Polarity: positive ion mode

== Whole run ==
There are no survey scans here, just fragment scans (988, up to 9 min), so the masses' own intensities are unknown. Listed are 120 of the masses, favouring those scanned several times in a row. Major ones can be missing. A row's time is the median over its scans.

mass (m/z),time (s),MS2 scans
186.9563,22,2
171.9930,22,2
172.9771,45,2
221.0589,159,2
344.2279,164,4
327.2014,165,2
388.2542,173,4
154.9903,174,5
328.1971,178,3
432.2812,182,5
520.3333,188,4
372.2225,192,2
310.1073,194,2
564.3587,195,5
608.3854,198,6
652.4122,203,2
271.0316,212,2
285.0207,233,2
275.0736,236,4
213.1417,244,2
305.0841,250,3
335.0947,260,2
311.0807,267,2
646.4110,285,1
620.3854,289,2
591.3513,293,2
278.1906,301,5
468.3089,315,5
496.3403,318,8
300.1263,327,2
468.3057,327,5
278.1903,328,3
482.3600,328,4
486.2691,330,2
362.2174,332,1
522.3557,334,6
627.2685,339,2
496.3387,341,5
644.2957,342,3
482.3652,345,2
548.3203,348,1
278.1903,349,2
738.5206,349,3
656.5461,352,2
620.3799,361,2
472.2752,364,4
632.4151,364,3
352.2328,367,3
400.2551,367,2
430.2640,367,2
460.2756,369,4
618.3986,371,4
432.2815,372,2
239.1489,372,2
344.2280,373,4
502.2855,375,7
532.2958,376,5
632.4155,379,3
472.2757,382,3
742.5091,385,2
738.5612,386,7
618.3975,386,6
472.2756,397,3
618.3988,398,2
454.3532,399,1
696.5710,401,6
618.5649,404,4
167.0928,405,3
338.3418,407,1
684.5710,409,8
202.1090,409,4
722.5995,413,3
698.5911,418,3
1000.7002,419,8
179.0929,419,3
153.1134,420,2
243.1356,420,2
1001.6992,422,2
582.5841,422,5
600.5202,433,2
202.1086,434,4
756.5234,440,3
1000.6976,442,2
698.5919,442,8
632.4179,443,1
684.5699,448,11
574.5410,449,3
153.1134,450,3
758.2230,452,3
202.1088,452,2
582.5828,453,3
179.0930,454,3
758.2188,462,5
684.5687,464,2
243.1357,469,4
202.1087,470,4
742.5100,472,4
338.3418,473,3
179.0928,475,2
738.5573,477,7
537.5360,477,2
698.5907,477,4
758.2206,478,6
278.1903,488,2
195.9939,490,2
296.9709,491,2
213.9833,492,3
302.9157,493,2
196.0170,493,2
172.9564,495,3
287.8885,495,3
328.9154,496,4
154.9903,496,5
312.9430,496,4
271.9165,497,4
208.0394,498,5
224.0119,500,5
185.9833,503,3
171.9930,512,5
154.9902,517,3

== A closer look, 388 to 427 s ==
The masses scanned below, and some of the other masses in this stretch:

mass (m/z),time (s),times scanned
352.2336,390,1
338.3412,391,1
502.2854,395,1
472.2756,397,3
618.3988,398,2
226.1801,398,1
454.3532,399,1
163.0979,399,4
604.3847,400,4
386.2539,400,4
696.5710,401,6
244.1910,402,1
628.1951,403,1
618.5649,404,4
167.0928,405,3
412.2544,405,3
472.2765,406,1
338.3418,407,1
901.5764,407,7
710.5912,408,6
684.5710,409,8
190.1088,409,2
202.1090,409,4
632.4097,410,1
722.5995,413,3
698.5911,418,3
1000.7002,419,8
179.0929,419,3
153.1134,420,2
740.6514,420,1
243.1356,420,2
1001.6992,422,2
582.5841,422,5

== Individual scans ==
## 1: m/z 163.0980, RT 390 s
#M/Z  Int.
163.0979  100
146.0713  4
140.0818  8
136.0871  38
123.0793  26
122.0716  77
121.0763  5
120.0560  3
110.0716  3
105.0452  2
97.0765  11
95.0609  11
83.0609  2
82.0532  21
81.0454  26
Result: The ion is C8H11N4+. Confidence 1.00.
Peaks: 163.0979 C8H11N4+ precursor | 146.0713 C8H8N3+ (NH3 lost) | 136.0871 C7H10N3+ (HCN lost) | 123.0793 C6H9N3+• | 122.0716 C6H8N3+ (C2H3N lost) | 121.0763 C7H9N2+ (CH2N2 lost) | 120.0560 C6H6N3+ (C2H5N lost) | 97.0765 C5H9N2+ (C3H2N2 lost) | 95.0609 C5H7N2+ (C3H4N2 lost) | 81.0454 C4H5N2+ (C4H6N2 lost)

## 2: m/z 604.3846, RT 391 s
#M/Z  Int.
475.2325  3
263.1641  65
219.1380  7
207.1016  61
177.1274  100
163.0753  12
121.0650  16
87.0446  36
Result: Likely Cc1cc(CCC(=O)OCCOCCOCCOC(=O)CCc2cc(C)c(O)c(C(C)(C)C)c2)cc(C(C)(C)C)c1O (C34H50O8, [M+NH4]+). Confidence 0.85.
Peaks: 263.1641 C16H23O3+ (piece *CCOC(=O)CCc1cc(C)c(O)c(C(C)(C)C)c1) | 219.1380 C14H19O2+ (piece *C(=O)CCc1cc(C)c(O)c(C(C)(C)C)c1) | 207.1016 C12H15O3+ | 177.1274 C12H17O+ (piece *Cc1cc(C)c(O)c(C(C)(C)C)c1) | 163.0753 C10H11O2+ | 121.0650 C8H9O+ | 87.0446 C4H7O2+
Chance of each structure for C34H50O8 [M+NH4]+: Cc1cc(CCC(=O)OCCOCCOCCOC(=O)CCc2cc(C)c(O)c(C(C)(C)C)c2)cc(C(C)(C)C)c1O: 0.85 | none of these: 0.15

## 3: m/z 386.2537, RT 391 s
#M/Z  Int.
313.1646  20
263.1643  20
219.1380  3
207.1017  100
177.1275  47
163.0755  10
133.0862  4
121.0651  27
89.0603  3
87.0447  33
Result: Likely Cc1cc(CCC(=O)OCCOCCOCCO)cc(C(C)(C)C)c1O (C20H32O6, [M+NH4]+). Confidence 0.80. Class: Benzene and substituted derivatives.
Peaks: 313.1646 C16H25O6+ (piece *c1cc(CCC(=O)OCCOCCOCCO)cc(C)c1O) | 207.1017 C12H15O3+ | 177.1275 C12H17O+ (piece *Cc1cc(C)c(O)c(C(C)(C)C)c1) | 163.0755 C10H11O2+ | 121.0651 C8H9O+ | 87.0447 C4H7O2+
Chance of each structure for C20H32O6 [M+NH4]+: Cc1cc(CCC(=O)OCCOCCOCCO)cc(C(C)(C)C)c1O: 0.80 | none of these: 0.20

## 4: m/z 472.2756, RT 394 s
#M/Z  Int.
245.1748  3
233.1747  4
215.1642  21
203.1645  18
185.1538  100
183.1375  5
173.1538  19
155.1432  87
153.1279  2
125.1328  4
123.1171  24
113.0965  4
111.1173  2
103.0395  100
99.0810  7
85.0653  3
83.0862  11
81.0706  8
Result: Likely formula C20H38O11 ([M+NH4]+, ion C20H42NO11+). Confidence 0.86.
Peaks: 233.1747 C12H25O4+ | 215.1642 C12H23O3+ | 203.1645 C11H23O3+ | 185.1538 C11H21O2+ | 173.1538 C10H21O2+ | 155.1432 C10H19O+ | 123.1171 C9H15+ | 113.0965 C7H13O+ | 103.0395 C4H7O3+ | 99.0810 C6H11O+ | 83.0862 C6H11+ | 81.0706 C6H9+

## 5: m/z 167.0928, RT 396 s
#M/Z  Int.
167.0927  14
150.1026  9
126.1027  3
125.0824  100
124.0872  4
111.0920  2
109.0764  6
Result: Likely formula C7H10N4O ([M+H]+, ion C7H11N4O+). Confidence 0.94. Class: Organonitrogen compounds.
Peaks: 167.0927 C7H11N4O+ precursor | 125.0824 C5H9N4+ (C2H2O lost) | 109.0764 C6H9N2+ (CH2N2O lost)
Chance of each structure for C7H10N4O [M+H]+: CC(=O)Nc1nc(C)nc(C)n1 (in silico): 0.06 | CC(=O)Nc1nnc(C)c(C)n1 (in silico): 0.05 | N-[6-(methylamino)pyrimidin-4-yl]acetamide, CNc1cc(NC(C)=O)ncn1: 0.04 | none of these: 0.85

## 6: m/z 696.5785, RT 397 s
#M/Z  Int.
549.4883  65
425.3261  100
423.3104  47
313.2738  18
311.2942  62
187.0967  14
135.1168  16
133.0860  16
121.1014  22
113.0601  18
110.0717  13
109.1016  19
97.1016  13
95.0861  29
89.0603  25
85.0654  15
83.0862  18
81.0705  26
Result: Level 3: DGTS 31:1 | C41H77NO7 | [M+H]+. Sum composition; the individual chains are not resolved.
Peaks: 549.4883 C35H65O4+ | 425.3261 C25H45O5+ | 313.2738 C19H37O3+ | 187.0967 C9H15O4+ | 135.1168 C10H15+ | 121.1014 C9H13+ | 113.0601 C6H9O2+ | 109.1016 C8H13+ | 97.1016 C7H13+ | 95.0861 C7H11+ | 85.0654 C5H9O+ | 83.0862 C6H11+ | 81.0705 C6H9+

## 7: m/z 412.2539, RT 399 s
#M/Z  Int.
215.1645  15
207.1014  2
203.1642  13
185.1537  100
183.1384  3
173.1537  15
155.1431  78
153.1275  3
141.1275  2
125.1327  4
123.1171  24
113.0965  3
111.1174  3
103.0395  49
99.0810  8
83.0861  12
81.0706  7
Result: Likely formula C18H34O9 ([M+NH4]+, ion C18H38NO9+). Confidence 0.96.
Peaks: 215.1645 C12H23O3+ | 203.1642 C11H23O3+ | 185.1537 C11H21O2+ | 173.1537 C10H21O2+ | 155.1431 C10H19O+ | 125.1327 C9H17+ | 123.1171 C9H15+ | 103.0395 C4H7O3+ | 99.0810 C6H11O+ | 83.0861 C6H11+ | 81.0706 C6H9+

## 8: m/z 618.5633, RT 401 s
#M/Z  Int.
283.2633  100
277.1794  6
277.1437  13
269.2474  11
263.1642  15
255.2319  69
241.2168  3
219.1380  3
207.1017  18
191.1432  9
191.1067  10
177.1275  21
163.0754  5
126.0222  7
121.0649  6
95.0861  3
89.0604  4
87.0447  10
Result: By mass alone: 121.0649 C8H9O+, 87.0447 C4H7O2+. Formula: undetermined. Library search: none.

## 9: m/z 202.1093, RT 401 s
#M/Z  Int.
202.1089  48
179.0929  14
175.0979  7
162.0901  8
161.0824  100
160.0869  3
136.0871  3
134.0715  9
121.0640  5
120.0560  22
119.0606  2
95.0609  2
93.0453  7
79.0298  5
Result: The ion is C10H12N5+. Confidence 0.99.
Peaks: 202.1089 C10H12N5+ precursor | 175.0979 C9H11N4+ (HCN lost) | 161.0824 C8H9N4+ (C2H3N lost) | 134.0715 C7H8N3+ (C3H4N2 lost) | 120.0560 C6H6N3+ (C4H6N2 lost) | 93.0453 C5H5N2+ | 79.0298 C4H3N2+

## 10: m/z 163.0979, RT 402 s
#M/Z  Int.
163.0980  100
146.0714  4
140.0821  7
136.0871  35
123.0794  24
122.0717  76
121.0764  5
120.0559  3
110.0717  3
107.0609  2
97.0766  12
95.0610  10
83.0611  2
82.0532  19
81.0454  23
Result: The ion is C8H11N4+. Confidence 1.00.
Peaks: 163.0980 C8H11N4+ precursor | 146.0714 C8H8N3+ (NH3 lost) | 136.0871 C7H10N3+ (HCN lost) | 123.0794 C6H9N3+• | 122.0717 C6H8N3+ (C2H3N lost) | 121.0764 C7H9N2+ (CH2N2 lost) | 97.0766 C5H9N2+ (C3H2N2 lost) | 95.0610 C5H7N2+ (C3H4N2 lost) | 81.0454 C4H5N2+ (C4H6N2 lost)

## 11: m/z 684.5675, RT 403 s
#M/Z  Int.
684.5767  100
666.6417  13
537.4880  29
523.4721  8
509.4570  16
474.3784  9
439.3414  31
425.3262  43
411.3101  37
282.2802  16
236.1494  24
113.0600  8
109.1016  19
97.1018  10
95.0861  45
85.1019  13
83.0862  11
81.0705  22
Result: By mass alone: 113.0600 C6H9O2+, 109.1016 C8H13+, 97.1018 C7H13+, 95.0861 C7H11+, 85.1019 C6H13+, 83.0862 C6H11+, 81.0705 C6H9+. Formula: undetermined. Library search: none.

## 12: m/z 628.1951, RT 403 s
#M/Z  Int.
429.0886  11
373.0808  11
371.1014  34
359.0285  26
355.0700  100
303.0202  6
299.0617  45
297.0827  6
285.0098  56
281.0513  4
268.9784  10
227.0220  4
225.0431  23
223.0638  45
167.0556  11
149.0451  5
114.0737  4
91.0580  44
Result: Reads as siloxane background ion. Confidence 0.95.

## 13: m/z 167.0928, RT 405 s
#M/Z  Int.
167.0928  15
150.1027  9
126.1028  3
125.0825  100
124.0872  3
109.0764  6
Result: Likely formula C7H10N4O ([M+H]+, ion C7H11N4O+). Confidence 0.94.
Peaks: 167.0928 C7H11N4O+ precursor | 125.0825 C5H9N4+ (C2H2O lost) | 109.0764 C6H9N2+ (CH2N2O lost)
Chance of each structure for C7H10N4O [M+H]+: CC(=O)Nc1nc(C)nc(C)n1 (in silico): 0.06 | CC(=O)Nc1nnc(C)c(C)n1 (in silico): 0.05 | N-[6-(methylamino)pyrimidin-4-yl]acetamide, CNc1cc(NC(C)=O)ncn1: 0.04 | none of these: 0.85

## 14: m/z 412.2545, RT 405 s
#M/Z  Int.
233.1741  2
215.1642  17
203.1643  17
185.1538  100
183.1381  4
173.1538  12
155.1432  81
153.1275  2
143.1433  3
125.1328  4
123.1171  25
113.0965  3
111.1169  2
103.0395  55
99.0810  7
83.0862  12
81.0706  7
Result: Likely formula C18H34O9 ([M+NH4]+, ion C18H38NO9+). Confidence 0.96.
Peaks: 215.1642 C12H23O3+ | 203.1643 C11H23O3+ | 185.1538 C11H21O2+ | 183.1381 C11H19O2+ | 173.1538 C10H21O2+ | 155.1432 C10H19O+ | 125.1328 C9H17+ | 123.1171 C9H15+ | 103.0395 C4H7O3+ | 99.0810 C6H11O+ | 83.0862 C6H11+ | 81.0706 C6H9+

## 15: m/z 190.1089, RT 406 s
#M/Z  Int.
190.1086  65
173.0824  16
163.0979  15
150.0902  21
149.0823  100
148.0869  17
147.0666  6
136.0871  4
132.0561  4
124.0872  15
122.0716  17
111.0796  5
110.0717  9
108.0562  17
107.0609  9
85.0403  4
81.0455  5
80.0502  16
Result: The ion is C9H12N5+. Confidence 0.99.
Peaks: 190.1086 C9H12N5+ precursor | 173.0824 C9H9N4+ (NH3 lost) | 163.0979 C8H11N4+ (HCN lost) | 150.0902 C7H10N4+• | 149.0823 C7H9N4+ (C2H3N lost) | 148.0869 C8H10N3+ (CH2N2 lost) | 147.0666 C7H7N4+ (C2H5N lost) | 136.0871 C7H10N3+ (C2H2N2 lost) | 132.0561 C7H6N3+ (C2H6N2 lost) | 124.0872 C6H10N3+ (C3H2N2 lost) | 122.0716 C6H8N3+ (C3H4N2 lost) | 110.0717 C5H8N3+ (C4H4N2 lost) | 108.0562 C5H6N3+ (C4H6N2 lost) | 107.0609 C6H7N2+ (C3H5N3 lost) | 81.0455 C4H5N2+ | 80.0502 C5H6N+

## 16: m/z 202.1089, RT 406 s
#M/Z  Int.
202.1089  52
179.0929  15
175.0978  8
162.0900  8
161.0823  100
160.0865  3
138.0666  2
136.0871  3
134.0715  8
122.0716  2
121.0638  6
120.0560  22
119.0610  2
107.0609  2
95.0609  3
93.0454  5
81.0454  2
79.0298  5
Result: The ion is C10H12N5+. Confidence 0.99.
Peaks: 202.1089 C10H12N5+ precursor | 175.0978 C9H11N4+ (HCN lost) | 161.0823 C8H9N4+ (C2H3N lost) | 134.0715 C7H8N3+ (C3H4N2 lost) | 120.0560 C6H6N3+ (C4H6N2 lost) | 93.0454 C5H5N2+ | 79.0298 C4H3N2+

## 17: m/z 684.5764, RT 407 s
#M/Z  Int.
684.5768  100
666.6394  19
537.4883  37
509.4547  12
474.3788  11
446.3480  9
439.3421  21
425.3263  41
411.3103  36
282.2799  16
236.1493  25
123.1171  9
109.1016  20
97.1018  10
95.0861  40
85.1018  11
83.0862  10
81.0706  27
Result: DGTS or DGTA betaine lipid; DGTS 30:0; C40H77NO7; [M+H]+. Sum composition; the individual chains are not resolved.
Peaks: 684.5768 C40H78NO7+ precursor | 537.4883 C34H65O4+ | 474.3788 C26H52NO6+ | 446.3480 C24H48NO6+ | 439.3421 C26H47O5+ | 425.3263 C25H45O5+ | 282.2799 C18H36NO+ | 236.1493 C10H22NO5+ | 123.1171 C9H15+ | 109.1016 C8H13+ | 97.1018 C7H13+ | 95.0861 C7H11+ | 85.1018 C6H13+ | 83.0862 C6H11+ | 81.0706 C6H9+

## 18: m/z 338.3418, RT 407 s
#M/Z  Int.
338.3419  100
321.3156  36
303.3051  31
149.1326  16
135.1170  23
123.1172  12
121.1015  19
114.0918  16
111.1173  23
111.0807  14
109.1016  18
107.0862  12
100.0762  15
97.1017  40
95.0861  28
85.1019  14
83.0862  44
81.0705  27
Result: Likely formula C22H43NO ([M+H]+, ion C22H44NO+). Confidence 0.96.
Peaks: 338.3419 C22H44NO+ precursor | 321.3156 C22H41O+ (NH3 lost) | 303.3051 C22H39+ (H2O + NH3 lost) | 149.1326 C11H17+ | 135.1170 C10H15+ | 123.1172 C9H15+ | 121.1015 C9H13+ | 114.0918 C6H12NO+ | 111.1173 C8H15+ | 111.0807 C7H11O+ | 109.1016 C8H13+ | 107.0862 C8H11+ | 100.0762 C5H10NO+ | 97.1017 C7H13+ | 95.0861 C7H11+ | 85.1019 C6H13+ | 83.0862 C6H11+ | 81.0705 C6H9+

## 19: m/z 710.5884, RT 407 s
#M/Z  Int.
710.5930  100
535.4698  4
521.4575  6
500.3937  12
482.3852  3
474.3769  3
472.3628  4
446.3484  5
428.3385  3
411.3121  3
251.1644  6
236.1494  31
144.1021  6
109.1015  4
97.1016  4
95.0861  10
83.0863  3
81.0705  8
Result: By mass alone: 109.1015 C8H13+, 97.1016 C7H13+, 95.0861 C7H11+, 83.0863 C6H11+, 81.0705 C6H9+. Formula: undetermined. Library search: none.

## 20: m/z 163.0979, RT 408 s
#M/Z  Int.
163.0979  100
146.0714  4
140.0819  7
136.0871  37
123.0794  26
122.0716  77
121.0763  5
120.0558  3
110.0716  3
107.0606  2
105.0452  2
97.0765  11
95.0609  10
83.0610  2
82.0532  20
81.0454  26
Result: The ion is C8H11N4+. Confidence 1.00.
Peaks: 163.0979 C8H11N4+ precursor | 146.0714 C8H8N3+ (NH3 lost) | 136.0871 C7H10N3+ (HCN lost) | 123.0794 C6H9N3+• | 122.0716 C6H8N3+ (C2H3N lost) | 121.0763 C7H9N2+ (CH2N2 lost) | 97.0765 C5H9N2+ (C3H2N2 lost) | 95.0609 C5H7N2+ (C3H4N2 lost) | 81.0454 C4H5N2+ (C4H6N2 lost)

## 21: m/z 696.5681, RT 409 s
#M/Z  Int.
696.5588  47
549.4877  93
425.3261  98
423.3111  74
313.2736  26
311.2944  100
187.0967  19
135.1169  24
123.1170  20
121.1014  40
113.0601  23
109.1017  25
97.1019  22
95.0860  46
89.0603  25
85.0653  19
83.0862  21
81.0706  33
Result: By mass alone: 135.1169 C10H15+, 123.1170 C9H15+, 121.1014 C9H13+, 113.0601 C6H9O2+, 109.1017 C8H13+, 97.1019 C7H13+, 95.0860 C7H11+, 89.0603 C4H9O2+, 85.0653 C5H9O+, 83.0862 C6H11+, 81.0706 C6H9+. Formula: undetermined. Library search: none.

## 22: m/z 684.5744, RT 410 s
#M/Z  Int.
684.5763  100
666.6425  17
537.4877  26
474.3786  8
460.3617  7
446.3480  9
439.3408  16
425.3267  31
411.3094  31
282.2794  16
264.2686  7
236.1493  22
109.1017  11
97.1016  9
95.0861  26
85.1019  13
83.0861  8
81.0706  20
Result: [M+H]+ of DGTS 30:0, C40H77NO7 (rule-based lipid annotation). Sum composition; the individual chains are not resolved.
Peaks: 684.5763 C40H78NO7+ precursor | 537.4877 C34H65O4+ | 446.3480 C24H48NO6+ | 425.3267 C25H45O5+ | 282.2794 C18H36NO+ | 264.2686 C18H34N+ | 236.1493 C10H22NO5+ | 109.1017 C8H13+ | 97.1016 C7H13+ | 95.0861 C7H11+ | 85.1019 C6H13+ | 83.0861 C6H11+ | 81.0706 C6H9+

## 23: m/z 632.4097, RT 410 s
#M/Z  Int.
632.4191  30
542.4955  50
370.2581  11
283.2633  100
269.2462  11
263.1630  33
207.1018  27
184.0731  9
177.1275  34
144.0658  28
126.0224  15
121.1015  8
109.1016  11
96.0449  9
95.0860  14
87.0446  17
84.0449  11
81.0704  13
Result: By mass alone: 144.0658 C6H10NO3+, 121.1015 C9H13+, 109.1016 C8H13+, 96.0449 C5H6NO+, 95.0860 C7H11+, 87.0446 C4H7O2+, 84.0449 C4H6NO+, 81.0704 C6H9+. Formula: undetermined. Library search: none.

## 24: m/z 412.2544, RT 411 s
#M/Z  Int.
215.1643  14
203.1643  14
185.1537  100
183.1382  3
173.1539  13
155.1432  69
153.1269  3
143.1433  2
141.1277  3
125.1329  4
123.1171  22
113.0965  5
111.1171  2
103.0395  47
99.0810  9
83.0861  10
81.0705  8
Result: Likely formula C18H34O9 ([M+NH4]+, ion C18H38NO9+). Confidence 0.96.
Peaks: 215.1643 C12H23O3+ | 203.1643 C11H23O3+ | 185.1537 C11H21O2+ | 173.1539 C10H21O2+ | 155.1432 C10H19O+ | 123.1171 C9H15+ | 113.0965 C7H13O+ | 103.0395 C4H7O3+ | 99.0810 C6H11O+ | 83.0861 C6H11+ | 81.0705 C6H9+

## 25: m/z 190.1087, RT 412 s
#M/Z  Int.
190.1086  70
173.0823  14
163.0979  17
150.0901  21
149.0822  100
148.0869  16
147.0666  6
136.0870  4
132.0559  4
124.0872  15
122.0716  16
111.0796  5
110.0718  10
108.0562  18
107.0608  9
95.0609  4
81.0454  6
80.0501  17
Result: The ion is C9H12N5+. Confidence 0.99.
Peaks: 190.1086 C9H12N5+ precursor | 173.0823 C9H9N4+ (NH3 lost) | 163.0979 C8H11N4+ (HCN lost) | 150.0901 C7H10N4+• | 149.0822 C7H9N4+ (C2H3N lost) | 148.0869 C8H10N3+ (CH2N2 lost) | 147.0666 C7H7N4+ (C2H5N lost) | 136.0870 C7H10N3+ (C2H2N2 lost) | 124.0872 C6H10N3+ (C3H2N2 lost) | 122.0716 C6H8N3+ (C3H4N2 lost) | 110.0718 C5H8N3+ (C4H4N2 lost) | 108.0562 C5H6N3+ (C4H6N2 lost) | 107.0608 C6H7N2+ (C3H5N3 lost) | 81.0454 C4H5N2+ | 80.0501 C5H6N+

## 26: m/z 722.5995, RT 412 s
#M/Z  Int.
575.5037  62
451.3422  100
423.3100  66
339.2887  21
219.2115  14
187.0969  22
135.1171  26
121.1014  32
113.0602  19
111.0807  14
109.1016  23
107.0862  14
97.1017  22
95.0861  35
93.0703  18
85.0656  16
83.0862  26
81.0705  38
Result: By mass alone: 135.1171 C10H15+, 121.1014 C9H13+, 113.0602 C6H9O2+, 111.0807 C7H11O+, 109.1016 C8H13+, 107.0862 C8H11+, 97.1017 C7H13+, 95.0861 C7H11+, 93.0703 C7H9+, 85.0656 C5H9O+, 83.0862 C6H11+, 81.0705 C6H9+. Formula: undetermined. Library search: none.

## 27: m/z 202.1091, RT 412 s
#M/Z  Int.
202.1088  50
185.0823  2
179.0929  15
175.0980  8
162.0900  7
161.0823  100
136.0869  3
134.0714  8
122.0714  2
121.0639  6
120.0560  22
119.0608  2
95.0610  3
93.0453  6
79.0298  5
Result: The ion is C10H12N5+. Confidence 0.99.
Peaks: 202.1088 C10H12N5+ precursor | 175.0980 C9H11N4+ (HCN lost) | 161.0823 C8H9N4+ (C2H3N lost) | 134.0714 C7H8N3+ (C3H4N2 lost) | 120.0560 C6H6N3+ (C4H6N2 lost) | 93.0453 C5H5N2+ | 79.0298 C4H3N2+

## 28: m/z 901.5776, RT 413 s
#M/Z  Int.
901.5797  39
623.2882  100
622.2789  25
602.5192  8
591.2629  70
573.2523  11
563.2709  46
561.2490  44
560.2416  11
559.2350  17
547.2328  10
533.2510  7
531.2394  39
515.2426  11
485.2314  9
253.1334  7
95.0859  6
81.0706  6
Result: By mass alone: 95.0859 C7H11+, 81.0706 C6H9+. Formula: undetermined. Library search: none.

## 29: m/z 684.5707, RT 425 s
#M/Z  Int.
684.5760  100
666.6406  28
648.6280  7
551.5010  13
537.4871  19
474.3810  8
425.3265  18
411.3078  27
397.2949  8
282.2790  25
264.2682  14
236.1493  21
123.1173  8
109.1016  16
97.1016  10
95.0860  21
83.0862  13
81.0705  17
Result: By mass alone: 123.1173 C9H15+, 109.1016 C8H13+, 97.1016 C7H13+, 95.0860 C7H11+, 83.0862 C6H11+, 81.0705 C6H9+. Formula: undetermined. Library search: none.

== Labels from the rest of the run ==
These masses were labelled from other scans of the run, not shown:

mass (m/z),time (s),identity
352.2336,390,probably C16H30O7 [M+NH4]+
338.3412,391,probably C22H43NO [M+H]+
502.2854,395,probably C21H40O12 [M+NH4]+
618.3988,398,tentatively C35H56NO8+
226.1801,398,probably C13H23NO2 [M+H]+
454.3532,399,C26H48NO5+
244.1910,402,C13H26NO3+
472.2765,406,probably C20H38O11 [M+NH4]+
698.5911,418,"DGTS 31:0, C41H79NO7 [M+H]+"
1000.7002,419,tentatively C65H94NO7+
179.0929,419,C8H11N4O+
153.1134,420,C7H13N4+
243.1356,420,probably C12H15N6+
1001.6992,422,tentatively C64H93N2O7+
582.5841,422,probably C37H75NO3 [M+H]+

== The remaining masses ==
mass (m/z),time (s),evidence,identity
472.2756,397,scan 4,probably C20H38O11 [M+NH4]+
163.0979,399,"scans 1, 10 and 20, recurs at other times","C8H11N4+ (perhaps background, or a peak's tail)"
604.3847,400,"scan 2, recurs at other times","likely Cc1cc(CCC(=O)OCCOCCOCCOC(=O)CCc2cc(C)c(O)c(C(C)(C)C)c2)cc(C(C)(C)C)c1O, C34H50O8 [M+NH4]+, usually a lab contaminant (perhaps background, or a peak's tail)"
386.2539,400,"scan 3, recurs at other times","likely Cc1cc(CCC(=O)OCCOCCOCCO)cc(C(C)(C)C)c1O, C20H32O6 [M+NH4]+, usually a lab contaminant (perhaps background, or a peak's tail)"
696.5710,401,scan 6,"DGTS 31:1, C41H77NO7 [M+H]+"
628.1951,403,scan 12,probably a siloxane background ion
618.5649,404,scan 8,unknown
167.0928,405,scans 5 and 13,probably C7H10N4O [M+H]+
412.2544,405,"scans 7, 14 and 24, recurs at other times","probably C18H34O9 [M+NH4]+ (perhaps background, or a peak's tail)"
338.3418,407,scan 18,probably C22H43NO [M+H]+
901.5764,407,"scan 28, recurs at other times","unknown (perhaps background, or a peak's tail)"
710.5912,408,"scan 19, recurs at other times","unknown (perhaps background, or a peak's tail)"
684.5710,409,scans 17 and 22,"DGTS 30:0, C40H77NO7 [M+H]+"
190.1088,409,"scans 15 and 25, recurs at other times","C9H12N5+ (perhaps background, or a peak's tail)"
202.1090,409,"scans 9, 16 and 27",C10H12N5+
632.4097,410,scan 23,unknown
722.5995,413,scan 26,unknown
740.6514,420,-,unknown